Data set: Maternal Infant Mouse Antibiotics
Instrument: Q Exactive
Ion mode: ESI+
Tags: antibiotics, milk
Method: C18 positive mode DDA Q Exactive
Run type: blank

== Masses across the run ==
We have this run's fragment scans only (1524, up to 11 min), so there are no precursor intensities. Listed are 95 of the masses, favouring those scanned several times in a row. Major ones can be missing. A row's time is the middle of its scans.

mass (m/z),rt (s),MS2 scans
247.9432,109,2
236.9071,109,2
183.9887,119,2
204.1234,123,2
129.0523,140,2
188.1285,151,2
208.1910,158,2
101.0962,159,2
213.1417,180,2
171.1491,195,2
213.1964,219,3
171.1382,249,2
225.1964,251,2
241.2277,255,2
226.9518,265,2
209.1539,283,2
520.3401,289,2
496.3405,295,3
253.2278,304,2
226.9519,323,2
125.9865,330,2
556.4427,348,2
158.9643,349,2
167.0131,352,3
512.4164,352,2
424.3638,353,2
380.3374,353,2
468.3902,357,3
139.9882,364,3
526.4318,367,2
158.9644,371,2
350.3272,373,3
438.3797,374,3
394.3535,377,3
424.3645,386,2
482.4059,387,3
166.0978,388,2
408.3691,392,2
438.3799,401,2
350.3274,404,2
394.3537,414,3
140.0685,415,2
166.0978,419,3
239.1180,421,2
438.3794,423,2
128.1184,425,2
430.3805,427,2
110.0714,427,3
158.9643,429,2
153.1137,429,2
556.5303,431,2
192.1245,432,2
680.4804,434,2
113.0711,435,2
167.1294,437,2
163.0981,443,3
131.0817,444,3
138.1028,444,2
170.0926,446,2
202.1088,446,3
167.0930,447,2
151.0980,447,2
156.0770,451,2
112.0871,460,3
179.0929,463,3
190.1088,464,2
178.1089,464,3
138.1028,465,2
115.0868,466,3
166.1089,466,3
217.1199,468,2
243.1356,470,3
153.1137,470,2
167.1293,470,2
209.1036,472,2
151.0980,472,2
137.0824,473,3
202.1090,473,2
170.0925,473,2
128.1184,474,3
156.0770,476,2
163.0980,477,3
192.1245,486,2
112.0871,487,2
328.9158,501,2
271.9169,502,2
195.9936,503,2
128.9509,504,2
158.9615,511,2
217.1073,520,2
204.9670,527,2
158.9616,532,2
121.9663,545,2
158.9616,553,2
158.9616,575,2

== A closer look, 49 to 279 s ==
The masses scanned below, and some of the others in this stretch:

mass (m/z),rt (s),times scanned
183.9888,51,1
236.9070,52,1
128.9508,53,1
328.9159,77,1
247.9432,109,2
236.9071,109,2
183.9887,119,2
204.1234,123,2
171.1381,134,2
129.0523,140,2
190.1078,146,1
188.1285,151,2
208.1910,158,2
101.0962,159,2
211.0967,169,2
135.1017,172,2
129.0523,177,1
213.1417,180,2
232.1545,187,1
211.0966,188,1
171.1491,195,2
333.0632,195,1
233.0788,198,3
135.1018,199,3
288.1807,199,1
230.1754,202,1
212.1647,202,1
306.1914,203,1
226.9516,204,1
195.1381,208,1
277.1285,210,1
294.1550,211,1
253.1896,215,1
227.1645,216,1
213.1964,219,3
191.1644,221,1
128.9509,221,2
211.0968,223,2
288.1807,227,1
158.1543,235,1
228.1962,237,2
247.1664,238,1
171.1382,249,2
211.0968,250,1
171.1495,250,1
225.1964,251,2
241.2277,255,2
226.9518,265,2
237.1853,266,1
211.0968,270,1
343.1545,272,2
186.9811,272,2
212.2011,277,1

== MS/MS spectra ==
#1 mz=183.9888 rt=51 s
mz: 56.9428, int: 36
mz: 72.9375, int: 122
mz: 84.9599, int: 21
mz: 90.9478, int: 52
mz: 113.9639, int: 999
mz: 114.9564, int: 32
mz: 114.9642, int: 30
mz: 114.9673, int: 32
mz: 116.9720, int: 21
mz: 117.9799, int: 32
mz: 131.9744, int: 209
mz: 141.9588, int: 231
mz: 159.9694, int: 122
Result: Reads as inorganic or metal-containing ion. (p = 0.80)

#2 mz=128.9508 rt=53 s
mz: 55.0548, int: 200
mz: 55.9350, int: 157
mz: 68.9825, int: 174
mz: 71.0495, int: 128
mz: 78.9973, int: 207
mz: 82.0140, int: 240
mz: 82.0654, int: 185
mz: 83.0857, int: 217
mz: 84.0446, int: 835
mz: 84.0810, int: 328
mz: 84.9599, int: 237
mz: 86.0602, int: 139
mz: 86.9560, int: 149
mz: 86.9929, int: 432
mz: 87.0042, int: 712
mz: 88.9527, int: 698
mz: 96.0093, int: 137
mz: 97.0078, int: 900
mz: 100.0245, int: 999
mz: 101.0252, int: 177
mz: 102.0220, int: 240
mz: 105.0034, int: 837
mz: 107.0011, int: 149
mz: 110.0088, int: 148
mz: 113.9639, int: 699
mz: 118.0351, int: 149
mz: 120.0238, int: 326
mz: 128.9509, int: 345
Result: Mass differences fit CO2 to 84.9599.

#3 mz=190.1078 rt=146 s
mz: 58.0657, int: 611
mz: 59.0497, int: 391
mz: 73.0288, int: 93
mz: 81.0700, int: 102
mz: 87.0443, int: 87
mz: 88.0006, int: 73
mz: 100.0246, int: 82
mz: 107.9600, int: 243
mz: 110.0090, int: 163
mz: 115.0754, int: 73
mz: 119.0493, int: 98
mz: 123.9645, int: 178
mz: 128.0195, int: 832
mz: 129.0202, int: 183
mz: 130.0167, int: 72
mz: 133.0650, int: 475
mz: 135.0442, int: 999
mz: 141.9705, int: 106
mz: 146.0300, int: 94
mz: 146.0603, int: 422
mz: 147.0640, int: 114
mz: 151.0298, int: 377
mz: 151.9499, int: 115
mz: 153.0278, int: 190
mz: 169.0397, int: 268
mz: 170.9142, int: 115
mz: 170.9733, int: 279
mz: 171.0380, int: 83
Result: Ion formula probably C8H16NO4+. Another ion of the same compound would help confirm this. Some main peaks are unassigned, so the spectrum may be mixed.

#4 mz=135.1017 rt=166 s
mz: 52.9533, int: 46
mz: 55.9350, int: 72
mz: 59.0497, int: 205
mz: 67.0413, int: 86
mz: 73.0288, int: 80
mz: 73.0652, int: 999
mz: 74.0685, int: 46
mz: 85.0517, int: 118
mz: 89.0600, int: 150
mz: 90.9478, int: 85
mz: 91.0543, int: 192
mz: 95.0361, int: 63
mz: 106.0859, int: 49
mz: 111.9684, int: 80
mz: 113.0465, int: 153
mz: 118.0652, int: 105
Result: C6H15O3+; most likely C6H14O3 as [M+H]+. No structure assigned. (p = 0.99).
Peak formulas, by exact mass:
  59.0497 = C3H7O+
  73.0288 = C3H5O2+
  73.0652 = C4H9O+
  89.0600 = C4H9O2+

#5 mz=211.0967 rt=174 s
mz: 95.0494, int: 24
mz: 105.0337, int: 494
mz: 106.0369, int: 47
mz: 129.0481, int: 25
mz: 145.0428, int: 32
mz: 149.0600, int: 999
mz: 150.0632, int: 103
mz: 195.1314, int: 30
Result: C11H15O4+; most likely C11H14O4 as [M+H]+. No structure assigned. (p = 0.99). Class: Benzene and substituted derivatives.
Candidates for C11H14O4 [M+H]+, with the chance of each:
  2-(2-Hydroxyethoxy)ethyl benzoate, O=C(OCCOCCO)c1ccccc1: 57%
  none of these: 43%
Peak formulas, by exact mass:
  105.0337 = C7H5O+
  149.0600 = C9H9O2+

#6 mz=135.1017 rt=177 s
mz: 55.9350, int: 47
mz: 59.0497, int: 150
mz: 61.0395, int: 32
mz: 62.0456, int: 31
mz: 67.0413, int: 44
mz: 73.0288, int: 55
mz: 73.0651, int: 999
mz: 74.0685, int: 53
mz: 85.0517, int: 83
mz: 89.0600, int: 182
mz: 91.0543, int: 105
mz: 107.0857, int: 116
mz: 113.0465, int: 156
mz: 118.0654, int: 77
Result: C6H15O3+; most likely C6H14O3 as [M+H]+. No structure assigned. (p = 0.97).
Peak formulas, by exact mass:
  59.0497 = C3H7O+
  73.0288 = C3H5O2+
  73.0651 = C4H9O+
  89.0600 = C4H9O2+

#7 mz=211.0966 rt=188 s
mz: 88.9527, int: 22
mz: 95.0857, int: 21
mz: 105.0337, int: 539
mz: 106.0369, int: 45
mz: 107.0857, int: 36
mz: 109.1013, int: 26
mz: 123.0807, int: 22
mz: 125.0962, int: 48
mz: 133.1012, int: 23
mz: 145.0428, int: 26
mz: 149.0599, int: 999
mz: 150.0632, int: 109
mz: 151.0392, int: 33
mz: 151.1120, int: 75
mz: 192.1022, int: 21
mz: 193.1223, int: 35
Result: C11H15O4+; most likely C11H14O4 as [M+H]+. No structure assigned. (p = 0.97). Class: Benzene and substituted derivatives.
Candidates for C11H14O4 [M+H]+, with the chance of each:
  2-(2-Hydroxyethoxy)ethyl benzoate, O=C(OCCOCCO)c1ccccc1: 55%
  none of these: 45%
Peak formulas, by exact mass:
  105.0337 = C7H5O+
  125.0962 = C8H13O+
  149.0599 = C9H9O2+

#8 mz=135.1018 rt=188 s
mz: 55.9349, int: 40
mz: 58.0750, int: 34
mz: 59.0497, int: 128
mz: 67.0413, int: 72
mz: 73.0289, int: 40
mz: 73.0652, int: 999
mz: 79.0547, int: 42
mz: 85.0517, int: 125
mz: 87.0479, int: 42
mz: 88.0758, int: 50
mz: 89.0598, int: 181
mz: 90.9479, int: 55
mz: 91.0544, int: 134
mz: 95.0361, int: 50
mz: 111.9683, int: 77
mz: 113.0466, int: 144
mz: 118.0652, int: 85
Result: C6H15O3+; most likely C6H14O3 as [M+H]+. No structure assigned. (p = 0.97).
Peak formulas, by exact mass:
  59.0497 = C3H7O+
  73.0289 = C3H5O2+
  73.0652 = C4H9O+
  89.0598 = C4H9O2+

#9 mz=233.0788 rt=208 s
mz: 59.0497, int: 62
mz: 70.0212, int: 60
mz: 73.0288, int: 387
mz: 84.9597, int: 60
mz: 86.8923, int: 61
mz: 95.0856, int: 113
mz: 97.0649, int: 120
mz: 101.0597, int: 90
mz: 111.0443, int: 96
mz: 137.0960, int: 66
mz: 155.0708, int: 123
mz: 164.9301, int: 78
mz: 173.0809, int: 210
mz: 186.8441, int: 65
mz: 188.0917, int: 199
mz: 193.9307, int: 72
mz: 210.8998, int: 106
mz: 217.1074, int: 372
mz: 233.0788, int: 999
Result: C11H14NaO4+; most likely C11H14O4 as [M+Na]+. No structure assigned. (p = 0.91). Class: Benzene and substituted derivatives. Another ion of the same compound would help confirm this.
Peak formulas, by exact mass:
  59.0497 = C3H7O+
  73.0288 = C3H5O2+
  95.0856 = C7H11+
  97.0649 = C6H9O+
  101.0597 = C5H9O2+
  111.0443 = C6H7O2+
  137.0960 = C9H13O+
  155.0708 = C8H11O3+
  173.0809 = C8H13O4+
  233.0788 = C11H14NaO4+ (precursor)

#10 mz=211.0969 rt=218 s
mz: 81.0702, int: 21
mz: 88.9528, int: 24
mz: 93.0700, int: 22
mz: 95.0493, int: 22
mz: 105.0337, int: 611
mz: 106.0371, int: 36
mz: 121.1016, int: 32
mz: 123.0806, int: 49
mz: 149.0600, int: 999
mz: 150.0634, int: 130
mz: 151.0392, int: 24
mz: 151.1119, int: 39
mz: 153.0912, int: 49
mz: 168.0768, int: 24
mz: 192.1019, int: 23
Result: C11H15O4+; most likely C11H14O4 as [M+H]+. No structure assigned. (p = 0.97).
Candidates for C11H14O4 [M+H]+, with the chance of each:
  2-(2-Hydroxyethoxy)ethyl benzoate, O=C(OCCOCCO)c1ccccc1: 56%
  none of these: 44%
Peak formulas, by exact mass:
  105.0337 = C7H5O+
  123.0806 = C8H11O+
  149.0600 = C9H9O2+
  153.0912 = C9H13O2+

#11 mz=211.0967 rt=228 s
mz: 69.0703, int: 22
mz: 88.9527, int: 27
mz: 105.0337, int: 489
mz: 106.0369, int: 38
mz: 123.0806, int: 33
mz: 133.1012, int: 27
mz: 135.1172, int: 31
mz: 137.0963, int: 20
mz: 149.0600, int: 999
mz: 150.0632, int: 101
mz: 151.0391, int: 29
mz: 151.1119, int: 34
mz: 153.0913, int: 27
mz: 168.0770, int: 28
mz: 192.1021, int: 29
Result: C11H15O4+; most likely C11H14O4 as [M+H]+. No structure assigned. (p = 0.97).
Candidates for C11H14O4 [M+H]+, with the chance of each:
  2-(2-Hydroxyethoxy)ethyl benzoate, O=C(OCCOCCO)c1ccccc1: 55%
  none of these: 45%
Peak formulas, by exact mass:
  105.0337 = C7H5O+
  149.0600 = C9H9O2+

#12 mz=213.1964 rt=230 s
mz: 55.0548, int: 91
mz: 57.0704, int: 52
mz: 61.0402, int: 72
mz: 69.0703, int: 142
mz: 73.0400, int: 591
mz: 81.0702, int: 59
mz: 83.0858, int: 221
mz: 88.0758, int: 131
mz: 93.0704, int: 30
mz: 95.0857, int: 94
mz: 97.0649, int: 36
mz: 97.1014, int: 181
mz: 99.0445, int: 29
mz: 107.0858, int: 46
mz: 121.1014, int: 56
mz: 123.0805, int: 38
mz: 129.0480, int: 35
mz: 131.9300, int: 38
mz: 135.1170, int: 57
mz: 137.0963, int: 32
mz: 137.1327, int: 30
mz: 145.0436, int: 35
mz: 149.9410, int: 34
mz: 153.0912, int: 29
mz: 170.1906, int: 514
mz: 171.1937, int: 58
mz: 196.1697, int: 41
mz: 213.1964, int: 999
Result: C12H25N2O+; most likely C12H24N2O as [M+H]+. No structure assigned. (p = 0.92).
Candidates for C12H24N2O [M+H]+, with the chance of each:
  C=CCCCCCCCCCNC(N)=O (in silico): 20%
  5-nonyl-4,5-dihydro-1,3-oxazol-2-amine, CCCCCCCCCC1CN=C(N)O1: 5%
  none of these: 75%
Peak formulas, by exact mass:
  55.0548 = C4H7+
  57.0704 = C4H9+
  69.0703 = C5H9+
  73.0400 = C2H5N2O+
  81.0702 = C6H9+
  83.0858 = C6H11+
  88.0758 = C4H10NO+
  93.0704 = C7H9+
  95.0857 = C7H11+
  97.0649 = C6H9O+
  97.1014 = C7H13+
  107.0858 = C8H11+
  121.1014 = C9H13+
  135.1170 = C10H15+
  137.1327 = C10H17+
  170.1906 = C11H24N+
  196.1697 = C12H22NO+
  213.1964 = C12H25N2O+ (precursor)

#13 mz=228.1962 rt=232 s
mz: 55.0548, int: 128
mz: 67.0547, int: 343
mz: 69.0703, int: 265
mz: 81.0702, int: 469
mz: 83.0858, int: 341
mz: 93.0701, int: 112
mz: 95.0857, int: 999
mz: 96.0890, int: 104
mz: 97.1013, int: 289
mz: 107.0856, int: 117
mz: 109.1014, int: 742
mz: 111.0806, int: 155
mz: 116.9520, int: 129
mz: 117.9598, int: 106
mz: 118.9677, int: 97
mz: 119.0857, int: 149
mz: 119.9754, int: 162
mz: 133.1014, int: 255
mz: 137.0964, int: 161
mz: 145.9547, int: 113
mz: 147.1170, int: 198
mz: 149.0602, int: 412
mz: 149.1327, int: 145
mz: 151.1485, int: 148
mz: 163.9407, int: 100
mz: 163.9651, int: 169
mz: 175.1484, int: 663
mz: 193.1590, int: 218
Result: The ion is C13H26NO2+. (p = 1.00).
Peak formulas, by exact mass:
  55.0548 = C4H7+
  67.0547 = C5H7+
  69.0703 = C5H9+
  81.0702 = C6H9+
  83.0858 = C6H11+
  93.0701 = C7H9+
  95.0857 = C7H11+
  97.1013 = C7H13+
  107.0856 = C8H11+
  109.1014 = C8H13+
  111.0806 = C7H11O+
  119.0857 = C9H11+
  133.1014 = C10H13+
  147.1170 = C11H15+
  149.1327 = C11H17+
  151.1485 = C11H19+
  175.1484 = C13H19+
  193.1590 = C13H21O+

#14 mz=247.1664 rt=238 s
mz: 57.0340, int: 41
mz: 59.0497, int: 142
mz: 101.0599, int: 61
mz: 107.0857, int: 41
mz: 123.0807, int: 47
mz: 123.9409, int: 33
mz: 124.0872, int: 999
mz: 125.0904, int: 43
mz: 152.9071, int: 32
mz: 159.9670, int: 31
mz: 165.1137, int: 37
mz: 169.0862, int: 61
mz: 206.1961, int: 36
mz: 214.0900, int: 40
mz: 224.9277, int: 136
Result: Ion formula probably C12H19N6+. A better scan would help confirm this. (p = 0.85).
Peak formulas, by exact mass:
  107.0857 = C8H11+
  124.0872 = C6H10N3+

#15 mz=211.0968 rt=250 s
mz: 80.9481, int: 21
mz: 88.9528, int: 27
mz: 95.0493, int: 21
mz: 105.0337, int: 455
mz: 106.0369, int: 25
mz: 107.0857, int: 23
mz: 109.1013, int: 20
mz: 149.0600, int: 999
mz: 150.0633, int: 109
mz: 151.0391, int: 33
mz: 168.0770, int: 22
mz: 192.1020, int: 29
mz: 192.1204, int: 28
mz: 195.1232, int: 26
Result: C11H15O4+; most likely C11H14O4 as [M+H]+. No structure assigned. (p = 0.98).
Candidates for C11H14O4 [M+H]+, with the chance of each:
  2-(2-Hydroxyethoxy)ethyl benzoate, O=C(OCCOCCO)c1ccccc1: 56%
  none of these: 44%
Peak formulas, by exact mass:
  105.0337 = C7H5O+
  149.0600 = C9H9O2+

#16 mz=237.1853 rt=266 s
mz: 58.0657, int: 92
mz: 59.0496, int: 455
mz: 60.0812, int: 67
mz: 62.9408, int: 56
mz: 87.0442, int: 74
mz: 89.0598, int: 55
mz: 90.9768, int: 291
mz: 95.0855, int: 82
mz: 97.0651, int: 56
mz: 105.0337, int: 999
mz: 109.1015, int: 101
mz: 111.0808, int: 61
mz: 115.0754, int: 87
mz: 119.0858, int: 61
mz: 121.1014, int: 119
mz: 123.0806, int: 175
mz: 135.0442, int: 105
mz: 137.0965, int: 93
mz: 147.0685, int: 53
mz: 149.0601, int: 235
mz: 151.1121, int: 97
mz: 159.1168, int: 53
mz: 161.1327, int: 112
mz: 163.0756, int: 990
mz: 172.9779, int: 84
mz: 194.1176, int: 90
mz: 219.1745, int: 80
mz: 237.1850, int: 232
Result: C15H25O2+; most likely C15H24O2 as [M+H]+. No structure assigned. (p = 0.98).
Peak formulas, by exact mass:
  59.0496 = C3H7O+
  87.0442 = C4H7O2+
  95.0855 = C7H11+
  97.0651 = C6H9O+
  105.0337 = C7H5O+
  109.1015 = C8H13+
  111.0808 = C7H11O+
  115.0754 = C6H11O2+
  119.0858 = C9H11+
  121.1014 = C9H13+
  123.0806 = C8H11O+
  137.0965 = C9H13O+
  151.1121 = C10H15O+
  159.1168 = C12H15+
  161.1327 = C12H17+
  219.1745 = C15H23O+
  237.1850 = C15H25O2+ (precursor)

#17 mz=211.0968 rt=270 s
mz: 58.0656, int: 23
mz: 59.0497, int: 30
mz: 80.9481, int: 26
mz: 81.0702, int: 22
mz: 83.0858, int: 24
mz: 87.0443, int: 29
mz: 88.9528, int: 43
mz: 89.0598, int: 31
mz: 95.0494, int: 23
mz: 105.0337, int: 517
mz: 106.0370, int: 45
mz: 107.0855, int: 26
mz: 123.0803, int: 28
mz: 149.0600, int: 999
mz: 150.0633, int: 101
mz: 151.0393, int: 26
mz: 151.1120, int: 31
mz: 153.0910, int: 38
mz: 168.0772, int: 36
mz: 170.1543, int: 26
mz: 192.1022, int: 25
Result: C11H15O4+; most likely C11H14O4 as [M+H]+. No structure assigned. (p = 0.96).
Candidates for C11H14O4 [M+H]+, with the chance of each:
  2-(2-Hydroxyethoxy)ethyl benzoate, O=C(OCCOCCO)c1ccccc1: 55%
  none of these: 45%
Peak formulas, by exact mass:
  105.0337 = C7H5O+
  149.0600 = C9H9O2+

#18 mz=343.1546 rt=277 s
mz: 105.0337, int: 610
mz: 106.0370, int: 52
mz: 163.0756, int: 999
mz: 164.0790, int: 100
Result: Tentatively Di(propylene glycol) dibenzoate, CC(COCC(C)OC(=O)c1ccccc1)OC(=O)c1ccccc1 (C20H22O5, [M+H]+). (p = 0.61).
Candidates for C20H22O5 [M+H]+, with the chance of each:
  Di(propylene glycol) dibenzoate, CC(COCC(C)OC(=O)c1ccccc1)OC(=O)c1ccccc1: 61%
  2-(2-benzoyloxypropoxy)propyl benzoate, CC(COC(=O)c1ccccc1)OCC(C)OC(=O)c1ccccc1: 11%
  3-(3-benzoyloxypropoxy)propyl benzoate, O=C(OCCCOCCCOC(=O)c1ccccc1)c1ccccc1: 10%
  2-(1-benzoyloxypropan-2-yloxy)propyl benzoate, CC(COC(=O)c1ccccc1)OC(C)COC(=O)c1ccccc1: 9%
  none of these: 9%
Peak formulas, by exact mass:
  105.0337 = C7H5O+
  163.0756 = C10H11O2+

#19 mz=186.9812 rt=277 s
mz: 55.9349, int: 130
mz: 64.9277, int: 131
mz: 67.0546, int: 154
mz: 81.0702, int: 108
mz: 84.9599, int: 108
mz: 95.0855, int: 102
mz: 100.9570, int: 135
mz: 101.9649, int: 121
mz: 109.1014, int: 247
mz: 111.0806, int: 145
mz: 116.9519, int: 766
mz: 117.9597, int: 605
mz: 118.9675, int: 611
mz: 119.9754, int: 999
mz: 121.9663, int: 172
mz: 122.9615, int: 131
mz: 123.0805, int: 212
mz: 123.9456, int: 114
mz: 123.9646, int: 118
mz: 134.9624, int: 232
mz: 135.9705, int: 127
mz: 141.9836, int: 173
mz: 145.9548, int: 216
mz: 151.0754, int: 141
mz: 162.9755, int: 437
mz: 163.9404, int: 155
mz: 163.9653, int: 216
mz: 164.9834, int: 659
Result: Reads as inorganic or metal-containing ion. (p = 0.80)

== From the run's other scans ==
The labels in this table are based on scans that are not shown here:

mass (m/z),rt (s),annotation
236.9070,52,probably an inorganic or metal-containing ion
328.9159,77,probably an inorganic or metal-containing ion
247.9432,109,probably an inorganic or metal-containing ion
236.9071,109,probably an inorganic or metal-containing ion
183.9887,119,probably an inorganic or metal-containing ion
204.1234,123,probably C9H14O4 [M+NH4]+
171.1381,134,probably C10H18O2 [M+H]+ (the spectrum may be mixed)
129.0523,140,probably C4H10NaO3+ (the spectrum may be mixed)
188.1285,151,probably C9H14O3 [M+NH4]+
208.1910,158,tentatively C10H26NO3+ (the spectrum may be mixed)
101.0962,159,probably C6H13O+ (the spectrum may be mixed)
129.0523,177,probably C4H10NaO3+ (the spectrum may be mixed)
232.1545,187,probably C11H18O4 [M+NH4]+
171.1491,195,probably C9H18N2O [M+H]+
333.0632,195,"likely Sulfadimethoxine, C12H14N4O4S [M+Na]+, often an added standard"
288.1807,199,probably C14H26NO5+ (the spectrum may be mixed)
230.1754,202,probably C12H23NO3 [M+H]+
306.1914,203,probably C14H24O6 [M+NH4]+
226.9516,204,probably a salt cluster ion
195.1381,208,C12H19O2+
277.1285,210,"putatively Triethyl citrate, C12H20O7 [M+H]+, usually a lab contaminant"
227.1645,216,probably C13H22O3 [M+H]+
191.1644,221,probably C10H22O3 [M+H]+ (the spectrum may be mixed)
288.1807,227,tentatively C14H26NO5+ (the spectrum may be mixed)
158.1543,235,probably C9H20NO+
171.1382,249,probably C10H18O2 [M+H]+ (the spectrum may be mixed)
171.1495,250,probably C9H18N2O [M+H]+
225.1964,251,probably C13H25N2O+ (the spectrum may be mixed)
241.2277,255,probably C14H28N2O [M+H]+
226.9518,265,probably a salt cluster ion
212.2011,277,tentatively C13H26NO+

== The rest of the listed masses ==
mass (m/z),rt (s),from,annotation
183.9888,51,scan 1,probably an inorganic or metal-containing ion
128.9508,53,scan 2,unlabelled
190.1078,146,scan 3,tentatively C8H16NO4+ (the spectrum may be mixed)
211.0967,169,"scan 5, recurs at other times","probably C11H14O4 [M+H]+ (perhaps background, or a peak's tail)"
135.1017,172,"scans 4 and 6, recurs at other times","probably C6H14O3 [M+H]+ (perhaps background, or a peak's tail)"
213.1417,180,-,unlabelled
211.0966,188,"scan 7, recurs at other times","probably C11H14O4 [M+H]+ (perhaps background, or a peak's tail)"
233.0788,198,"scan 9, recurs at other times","probably C11H14O4 [M+Na]+ (perhaps background, or a peak's tail)"
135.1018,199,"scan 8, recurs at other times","probably C6H14O3 [M+H]+ (perhaps background, or a peak's tail)"
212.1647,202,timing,probably [M+H-H2O]+ of the molecule that gives 230.1754 (C12H23NO3)
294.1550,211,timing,"probably [M+NH4]+ of the molecule that gives 277.1285 (putatively Triethyl citrate), usually a lab contaminant"
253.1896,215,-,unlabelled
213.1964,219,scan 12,probably C12H24N2O [M+H]+
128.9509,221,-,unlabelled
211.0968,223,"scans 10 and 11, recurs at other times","probably C11H14O4 [M+H]+ (perhaps background, or a peak's tail)"
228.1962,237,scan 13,C13H26NO2+
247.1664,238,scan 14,tentatively C12H19N6+
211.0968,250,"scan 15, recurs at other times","probably C11H14O4 [M+H]+ (perhaps background, or a peak's tail)"
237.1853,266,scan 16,probably C15H24O2 [M+H]+
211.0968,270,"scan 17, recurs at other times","probably C11H14O4 [M+H]+ (perhaps background, or a peak's tail)"
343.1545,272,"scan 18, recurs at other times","tentatively Di(propylene glycol) dibenzoate, C20H22O5 [M+H]+, usually a lab contaminant (perhaps background, or a peak's tail)"
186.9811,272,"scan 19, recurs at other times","probably an inorganic or metal-containing ion (perhaps background, or a peak's tail)"

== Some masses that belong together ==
- At 202 s, 2 masses probably come from one molecule, C12H23NO3: 230.1754 [M+H]+ and 212.1647 [M+H-H2O]+.
- At 210 s, 2 masses probably come from one molecule, putatively Triethyl citrate (C12H20O7), usually a lab contaminant: 277.1285 [M+H]+ and 294.1550 [M+NH4]+.